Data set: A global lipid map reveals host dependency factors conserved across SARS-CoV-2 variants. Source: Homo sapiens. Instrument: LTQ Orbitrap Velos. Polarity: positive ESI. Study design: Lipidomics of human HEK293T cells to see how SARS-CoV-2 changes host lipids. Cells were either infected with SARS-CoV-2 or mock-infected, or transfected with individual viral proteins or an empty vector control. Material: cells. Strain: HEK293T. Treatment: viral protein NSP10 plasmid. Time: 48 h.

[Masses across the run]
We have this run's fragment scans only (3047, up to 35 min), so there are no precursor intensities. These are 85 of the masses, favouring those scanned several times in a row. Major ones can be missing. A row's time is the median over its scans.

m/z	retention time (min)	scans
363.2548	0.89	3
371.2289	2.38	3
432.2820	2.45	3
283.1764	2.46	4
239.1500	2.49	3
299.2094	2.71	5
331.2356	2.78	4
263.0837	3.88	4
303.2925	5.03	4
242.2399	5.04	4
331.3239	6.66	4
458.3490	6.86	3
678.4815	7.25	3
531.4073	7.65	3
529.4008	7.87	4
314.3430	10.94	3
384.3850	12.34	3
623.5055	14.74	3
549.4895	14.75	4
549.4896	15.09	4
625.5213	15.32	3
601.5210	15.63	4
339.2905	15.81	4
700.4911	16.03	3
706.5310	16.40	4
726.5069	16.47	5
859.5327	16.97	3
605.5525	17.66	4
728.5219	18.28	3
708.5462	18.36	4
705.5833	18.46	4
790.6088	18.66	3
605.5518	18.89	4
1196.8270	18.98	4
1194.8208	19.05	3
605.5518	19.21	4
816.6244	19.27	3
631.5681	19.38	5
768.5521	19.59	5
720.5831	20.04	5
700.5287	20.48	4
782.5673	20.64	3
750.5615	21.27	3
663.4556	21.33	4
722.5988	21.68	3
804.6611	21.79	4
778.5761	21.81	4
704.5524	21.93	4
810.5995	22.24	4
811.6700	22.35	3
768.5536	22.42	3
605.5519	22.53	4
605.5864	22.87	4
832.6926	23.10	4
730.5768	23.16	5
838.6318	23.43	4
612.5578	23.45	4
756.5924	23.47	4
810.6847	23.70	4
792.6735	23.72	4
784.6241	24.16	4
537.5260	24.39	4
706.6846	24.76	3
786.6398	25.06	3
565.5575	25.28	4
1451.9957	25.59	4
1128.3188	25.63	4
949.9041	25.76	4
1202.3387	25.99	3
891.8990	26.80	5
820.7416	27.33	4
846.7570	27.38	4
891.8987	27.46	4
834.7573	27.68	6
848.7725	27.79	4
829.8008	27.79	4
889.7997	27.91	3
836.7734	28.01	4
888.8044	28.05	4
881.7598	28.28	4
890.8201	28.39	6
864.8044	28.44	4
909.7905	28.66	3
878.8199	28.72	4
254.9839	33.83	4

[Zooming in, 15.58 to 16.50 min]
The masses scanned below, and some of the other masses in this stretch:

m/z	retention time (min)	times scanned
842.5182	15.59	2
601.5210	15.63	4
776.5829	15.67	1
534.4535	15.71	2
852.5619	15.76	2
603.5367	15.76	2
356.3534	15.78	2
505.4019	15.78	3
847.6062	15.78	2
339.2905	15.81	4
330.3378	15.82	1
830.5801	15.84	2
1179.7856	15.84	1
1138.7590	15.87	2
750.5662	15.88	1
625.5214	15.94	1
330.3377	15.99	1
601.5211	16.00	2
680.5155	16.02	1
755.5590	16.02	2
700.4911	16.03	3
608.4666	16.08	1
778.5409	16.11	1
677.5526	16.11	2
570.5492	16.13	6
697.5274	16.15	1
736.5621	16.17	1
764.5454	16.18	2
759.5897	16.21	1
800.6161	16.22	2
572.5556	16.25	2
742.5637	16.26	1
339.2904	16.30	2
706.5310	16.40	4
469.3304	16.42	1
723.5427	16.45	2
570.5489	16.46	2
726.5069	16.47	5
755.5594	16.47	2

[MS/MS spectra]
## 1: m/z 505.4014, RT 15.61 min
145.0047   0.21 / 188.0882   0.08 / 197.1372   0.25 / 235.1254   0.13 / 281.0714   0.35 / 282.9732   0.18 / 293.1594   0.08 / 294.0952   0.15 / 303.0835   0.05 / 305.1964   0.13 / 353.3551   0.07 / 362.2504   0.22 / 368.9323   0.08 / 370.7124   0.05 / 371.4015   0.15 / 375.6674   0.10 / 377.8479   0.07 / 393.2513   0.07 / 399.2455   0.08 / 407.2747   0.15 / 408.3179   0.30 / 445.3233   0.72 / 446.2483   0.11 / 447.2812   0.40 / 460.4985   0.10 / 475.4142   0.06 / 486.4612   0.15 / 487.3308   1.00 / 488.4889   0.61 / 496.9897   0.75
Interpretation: Tentative composition C30H53N2O4+. This scan alone may not settle the call. Some main peaks are unassigned, so the spectrum may be mixed.

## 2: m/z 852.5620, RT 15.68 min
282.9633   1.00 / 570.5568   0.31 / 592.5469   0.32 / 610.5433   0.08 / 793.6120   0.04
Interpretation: Tentative composition C43H83NO13P+. This scan alone may not settle the call.

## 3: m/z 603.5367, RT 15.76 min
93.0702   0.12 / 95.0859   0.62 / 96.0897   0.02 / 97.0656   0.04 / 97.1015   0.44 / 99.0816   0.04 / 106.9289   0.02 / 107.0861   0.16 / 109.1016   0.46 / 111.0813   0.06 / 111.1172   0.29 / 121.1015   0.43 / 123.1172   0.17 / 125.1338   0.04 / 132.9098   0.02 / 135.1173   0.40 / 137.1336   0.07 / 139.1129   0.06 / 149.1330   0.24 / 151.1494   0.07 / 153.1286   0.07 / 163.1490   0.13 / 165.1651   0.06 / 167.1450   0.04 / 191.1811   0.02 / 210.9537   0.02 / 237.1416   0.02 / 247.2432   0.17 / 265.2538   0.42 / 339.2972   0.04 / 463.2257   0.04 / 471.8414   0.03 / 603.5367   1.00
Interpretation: C39H71O4+; most likely C39H72O5 as [M+H-H2O]+. No structure assigned. (p = 0.86). Class: Glycerolipids.
Peaks:
93.0702: C7H9+
95.0859: C7H11+
97.0656: C6H9O+
97.1015: C7H13+
99.0816: C6H11O+
107.0861: C8H11+
109.1016: C8H13+
111.0813: C7H11O+
111.1172: C8H15+
121.1015: C9H13+
123.1172: C9H15+
125.1338: C9H17+
135.1173: C10H15+
137.1336: C10H17+
139.1129: C9H15O+
149.1330: C11H17+
151.1494: C11H19+
153.1286: C10H17O+
163.1490: C12H19+
165.1651: C12H21+
247.2432: C18H31+
265.2538: C18H33O+
603.5367: C39H71O4+ precursor

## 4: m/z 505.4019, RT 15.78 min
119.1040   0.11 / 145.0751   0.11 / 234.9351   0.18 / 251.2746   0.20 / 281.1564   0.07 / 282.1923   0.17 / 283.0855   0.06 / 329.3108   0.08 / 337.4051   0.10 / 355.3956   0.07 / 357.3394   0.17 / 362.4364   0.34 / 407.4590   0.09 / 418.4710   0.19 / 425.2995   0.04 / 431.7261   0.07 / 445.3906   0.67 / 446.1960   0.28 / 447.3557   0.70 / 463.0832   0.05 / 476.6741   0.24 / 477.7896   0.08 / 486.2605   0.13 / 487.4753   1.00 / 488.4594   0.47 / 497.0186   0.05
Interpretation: Tentative composition C30H53N2O4+. This scan alone may not settle the call. Some main peaks are unassigned, so the spectrum may be mixed.

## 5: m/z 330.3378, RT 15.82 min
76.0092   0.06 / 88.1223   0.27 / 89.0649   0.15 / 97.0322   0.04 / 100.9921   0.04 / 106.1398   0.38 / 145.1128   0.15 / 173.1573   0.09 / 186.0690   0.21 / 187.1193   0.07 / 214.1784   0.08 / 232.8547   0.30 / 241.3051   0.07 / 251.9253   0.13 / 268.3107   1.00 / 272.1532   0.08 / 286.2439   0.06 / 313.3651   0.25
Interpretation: Tentative composition C20H44NO2+. Some main peaks are unassigned, so the spectrum may be mixed.

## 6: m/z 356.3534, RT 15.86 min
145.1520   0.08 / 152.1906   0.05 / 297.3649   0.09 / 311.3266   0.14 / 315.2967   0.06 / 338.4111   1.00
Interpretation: Ion formula C22H46NO2+; adduct and structure open. Some main peaks are unassigned, so the spectrum may be mixed.

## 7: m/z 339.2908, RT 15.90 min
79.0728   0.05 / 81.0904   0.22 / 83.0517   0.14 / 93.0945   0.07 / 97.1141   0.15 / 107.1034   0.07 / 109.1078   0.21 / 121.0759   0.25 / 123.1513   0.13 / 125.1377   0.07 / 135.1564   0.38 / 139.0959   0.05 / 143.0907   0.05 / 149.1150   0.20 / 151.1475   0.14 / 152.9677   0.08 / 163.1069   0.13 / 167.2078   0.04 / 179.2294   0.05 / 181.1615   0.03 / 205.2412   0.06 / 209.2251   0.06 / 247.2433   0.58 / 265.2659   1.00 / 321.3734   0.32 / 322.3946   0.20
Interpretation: Tentative composition C21H39O3+. This scan alone may not settle the call. Some main peaks are unassigned, so the spectrum may be mixed.

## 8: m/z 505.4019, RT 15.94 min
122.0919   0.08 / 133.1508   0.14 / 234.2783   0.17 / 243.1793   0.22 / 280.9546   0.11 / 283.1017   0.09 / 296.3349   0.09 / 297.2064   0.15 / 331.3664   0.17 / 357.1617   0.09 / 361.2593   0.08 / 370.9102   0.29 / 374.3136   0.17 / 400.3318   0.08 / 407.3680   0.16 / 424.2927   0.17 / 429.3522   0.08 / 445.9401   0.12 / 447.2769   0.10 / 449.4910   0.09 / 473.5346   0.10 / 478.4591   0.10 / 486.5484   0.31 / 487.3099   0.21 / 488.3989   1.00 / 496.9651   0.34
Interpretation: Tentative composition C30H53N2O4+. Some main peaks are unassigned, so the spectrum may be mixed.

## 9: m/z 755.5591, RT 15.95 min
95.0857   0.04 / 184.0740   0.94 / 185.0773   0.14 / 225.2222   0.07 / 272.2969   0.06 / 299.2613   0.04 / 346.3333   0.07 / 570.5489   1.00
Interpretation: Ranked ion formulas (unconfirmed): C45H75N2O7+ 0.21.

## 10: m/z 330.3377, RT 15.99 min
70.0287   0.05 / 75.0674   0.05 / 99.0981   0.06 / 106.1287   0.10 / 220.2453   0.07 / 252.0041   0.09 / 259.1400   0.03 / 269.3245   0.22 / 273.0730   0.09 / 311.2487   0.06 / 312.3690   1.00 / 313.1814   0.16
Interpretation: Tentative composition C20H44NO2+. This scan alone may not settle the call. Some main peaks are unassigned, so the spectrum may be mixed.

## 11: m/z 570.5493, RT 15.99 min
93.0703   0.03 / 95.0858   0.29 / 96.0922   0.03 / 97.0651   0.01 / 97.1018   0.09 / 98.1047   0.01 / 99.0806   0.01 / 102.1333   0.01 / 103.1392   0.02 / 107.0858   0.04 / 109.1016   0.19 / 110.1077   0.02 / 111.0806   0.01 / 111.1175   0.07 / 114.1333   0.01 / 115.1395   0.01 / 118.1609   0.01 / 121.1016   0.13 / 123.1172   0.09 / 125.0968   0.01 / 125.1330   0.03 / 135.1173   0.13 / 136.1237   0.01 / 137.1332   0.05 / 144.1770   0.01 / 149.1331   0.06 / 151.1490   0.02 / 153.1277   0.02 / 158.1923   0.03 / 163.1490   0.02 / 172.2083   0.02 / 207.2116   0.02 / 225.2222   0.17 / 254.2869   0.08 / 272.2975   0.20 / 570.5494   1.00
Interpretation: Fragments with one fitting formula: 163.1490 C12H19+, 153.1277 C10H17O+, 151.1490 C11H19+, 149.1331 C11H17+, 137.1332 C10H17+, 135.1173 C10H15+, 125.1330 C9H17+, 123.1172 C9H15+, 121.1016 C9H13+, 111.1175 C8H15+, 109.1016 C8H13+, 107.0858 C8H11+, 97.1018 C7H13+, 95.0858 C7H11+, 93.0703 C7H9+.

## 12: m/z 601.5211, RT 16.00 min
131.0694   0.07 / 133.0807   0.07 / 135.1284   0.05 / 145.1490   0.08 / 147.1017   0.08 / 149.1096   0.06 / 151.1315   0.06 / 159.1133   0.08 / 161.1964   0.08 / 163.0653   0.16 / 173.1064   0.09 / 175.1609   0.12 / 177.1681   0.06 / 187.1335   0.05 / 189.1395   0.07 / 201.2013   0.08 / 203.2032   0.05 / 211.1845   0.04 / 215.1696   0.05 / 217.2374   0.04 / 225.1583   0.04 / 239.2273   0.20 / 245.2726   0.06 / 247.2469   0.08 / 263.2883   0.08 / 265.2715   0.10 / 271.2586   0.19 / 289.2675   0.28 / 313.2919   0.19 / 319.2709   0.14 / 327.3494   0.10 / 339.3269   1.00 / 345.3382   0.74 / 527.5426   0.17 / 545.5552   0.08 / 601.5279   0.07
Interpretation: Tentative composition C39H69O4+. (p = 0.57).
Peaks:
147.1017: C7H15O3+
187.1335: C10H19O3+
339.3269: C22H43O2+
345.3382: C21H45O3+
601.5279: C39H69O4+ precursor

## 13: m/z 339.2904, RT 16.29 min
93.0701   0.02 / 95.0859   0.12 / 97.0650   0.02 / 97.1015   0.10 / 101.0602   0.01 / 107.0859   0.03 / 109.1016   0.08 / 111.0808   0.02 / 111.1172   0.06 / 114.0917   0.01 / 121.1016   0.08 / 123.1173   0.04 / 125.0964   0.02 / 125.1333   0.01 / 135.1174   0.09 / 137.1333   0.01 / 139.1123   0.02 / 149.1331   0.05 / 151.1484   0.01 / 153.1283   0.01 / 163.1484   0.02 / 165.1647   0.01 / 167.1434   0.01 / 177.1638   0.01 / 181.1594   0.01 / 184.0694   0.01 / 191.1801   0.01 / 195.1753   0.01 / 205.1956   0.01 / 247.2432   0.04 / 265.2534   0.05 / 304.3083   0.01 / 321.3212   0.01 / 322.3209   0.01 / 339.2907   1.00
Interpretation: C21H39O3+; most likely C21H40O4 as [M+H-H2O]+. No structure assigned. (p = 0.84).
Peaks:
93.0701: C7H9+
95.0859: C7H11+
97.0650: C6H9O+
97.1015: C7H13+
101.0602: C5H9O2+
107.0859: C8H11+
109.1016: C8H13+
111.0808: C7H11O+
111.1172: C8H15+
121.1016: C9H13+
123.1173: C9H15+
125.0964: C8H13O+
125.1333: C9H17+
135.1174: C10H15+
137.1333: C10H17+
139.1123: C9H15O+
149.1331: C11H17+
151.1484: C11H19+
153.1283: C10H17O+
163.1484: C12H19+
165.1647: C12H21+
167.1434: C11H19O+
177.1638: C13H21+
181.1594: C12H21O+
191.1801: C14H23+
195.1753: C13H23O+
205.1956: C15H25+
247.2432: C18H31+
265.2534: C18H33O+
339.2907: C21H39O3+ precursor

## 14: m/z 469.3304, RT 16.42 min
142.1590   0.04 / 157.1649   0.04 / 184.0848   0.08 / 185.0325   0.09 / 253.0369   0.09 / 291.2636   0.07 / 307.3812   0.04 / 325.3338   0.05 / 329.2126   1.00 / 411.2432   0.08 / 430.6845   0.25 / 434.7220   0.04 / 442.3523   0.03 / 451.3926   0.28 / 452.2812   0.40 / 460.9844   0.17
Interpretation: Tentative composition C28H46NaO4+. This scan alone may not settle the call.

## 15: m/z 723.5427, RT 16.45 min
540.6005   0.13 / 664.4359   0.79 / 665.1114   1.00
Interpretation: Ion formula C39H77N2NaO6P+; adduct and structure open. This scan alone may not settle the call. Some main peaks are unassigned, so the spectrum may be mixed.

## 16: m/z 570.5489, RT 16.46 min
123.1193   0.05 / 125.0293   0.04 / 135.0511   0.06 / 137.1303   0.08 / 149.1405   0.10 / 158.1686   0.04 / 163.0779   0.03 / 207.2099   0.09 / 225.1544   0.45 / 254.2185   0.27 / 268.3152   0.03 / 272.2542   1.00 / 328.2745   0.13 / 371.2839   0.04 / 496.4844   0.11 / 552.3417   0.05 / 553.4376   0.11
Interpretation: Tentative composition C35H72NO4+. This scan alone may not settle the call. Some main peaks are unassigned, so the spectrum may be mixed.

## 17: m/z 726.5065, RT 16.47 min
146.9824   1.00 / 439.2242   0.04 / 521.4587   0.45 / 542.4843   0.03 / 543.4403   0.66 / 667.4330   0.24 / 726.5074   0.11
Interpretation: C38H74NNaO8P+; most likely C38H74NO8P as [M+Na]+. No structure assigned. (p = 0.87). Class: Glycerophospholipids.
Peaks:
146.9824: C2H5NaO4P+
521.4587: C33H61O4+
543.4403: C33H60NaO4+
667.4330: C35H65NaO8P+
726.5074: C38H74NNaO8P+ precursor

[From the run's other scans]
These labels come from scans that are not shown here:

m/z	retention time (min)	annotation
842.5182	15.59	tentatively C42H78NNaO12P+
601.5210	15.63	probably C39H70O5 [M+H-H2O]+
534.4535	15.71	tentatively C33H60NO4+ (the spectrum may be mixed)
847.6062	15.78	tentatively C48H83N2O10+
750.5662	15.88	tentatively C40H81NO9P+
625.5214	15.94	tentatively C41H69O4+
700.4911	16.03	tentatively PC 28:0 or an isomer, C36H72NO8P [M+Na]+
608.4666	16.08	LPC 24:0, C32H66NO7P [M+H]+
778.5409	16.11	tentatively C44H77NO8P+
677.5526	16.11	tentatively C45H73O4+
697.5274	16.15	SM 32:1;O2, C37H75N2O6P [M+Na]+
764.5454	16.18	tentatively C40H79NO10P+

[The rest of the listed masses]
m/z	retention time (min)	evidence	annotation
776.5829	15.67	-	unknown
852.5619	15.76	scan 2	tentatively C43H83NO13P+
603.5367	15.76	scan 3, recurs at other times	probably C39H72O5 [M+H-H2O]+ (perhaps background, or a peak's tail)
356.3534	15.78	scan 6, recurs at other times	probably C22H46NO2+ (the spectrum may be mixed) (perhaps background, or a peak's tail)
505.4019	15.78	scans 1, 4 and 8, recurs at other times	tentatively C30H53N2O4+ (the spectrum may be mixed) (perhaps background, or a peak's tail)
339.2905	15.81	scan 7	tentatively C21H39O3+ (the spectrum may be mixed)
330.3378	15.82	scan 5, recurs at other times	tentatively C20H44NO2+ (the spectrum may be mixed) (perhaps background, or a peak's tail)
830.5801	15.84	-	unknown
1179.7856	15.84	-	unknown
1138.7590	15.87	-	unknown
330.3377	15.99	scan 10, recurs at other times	tentatively C20H44NO2+ (the spectrum may be mixed) (perhaps background, or a peak's tail)
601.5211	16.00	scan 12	tentatively C39H69O4+
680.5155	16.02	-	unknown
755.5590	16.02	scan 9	unknown
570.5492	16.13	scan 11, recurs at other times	unknown (perhaps background, or a peak's tail)
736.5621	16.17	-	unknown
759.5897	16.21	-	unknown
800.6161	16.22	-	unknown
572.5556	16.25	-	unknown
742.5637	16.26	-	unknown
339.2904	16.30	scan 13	probably C21H40O4 [M+H-H2O]+
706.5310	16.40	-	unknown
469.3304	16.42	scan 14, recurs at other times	tentatively C28H46NaO4+ (perhaps background, or a peak's tail)
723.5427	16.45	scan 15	probably C39H77N2NaO6P+ (the spectrum may be mixed)
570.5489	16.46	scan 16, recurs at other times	tentatively C35H72NO4+ (the spectrum may be mixed) (perhaps background, or a peak's tail)
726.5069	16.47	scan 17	probably C38H74NO8P [M+Na]+
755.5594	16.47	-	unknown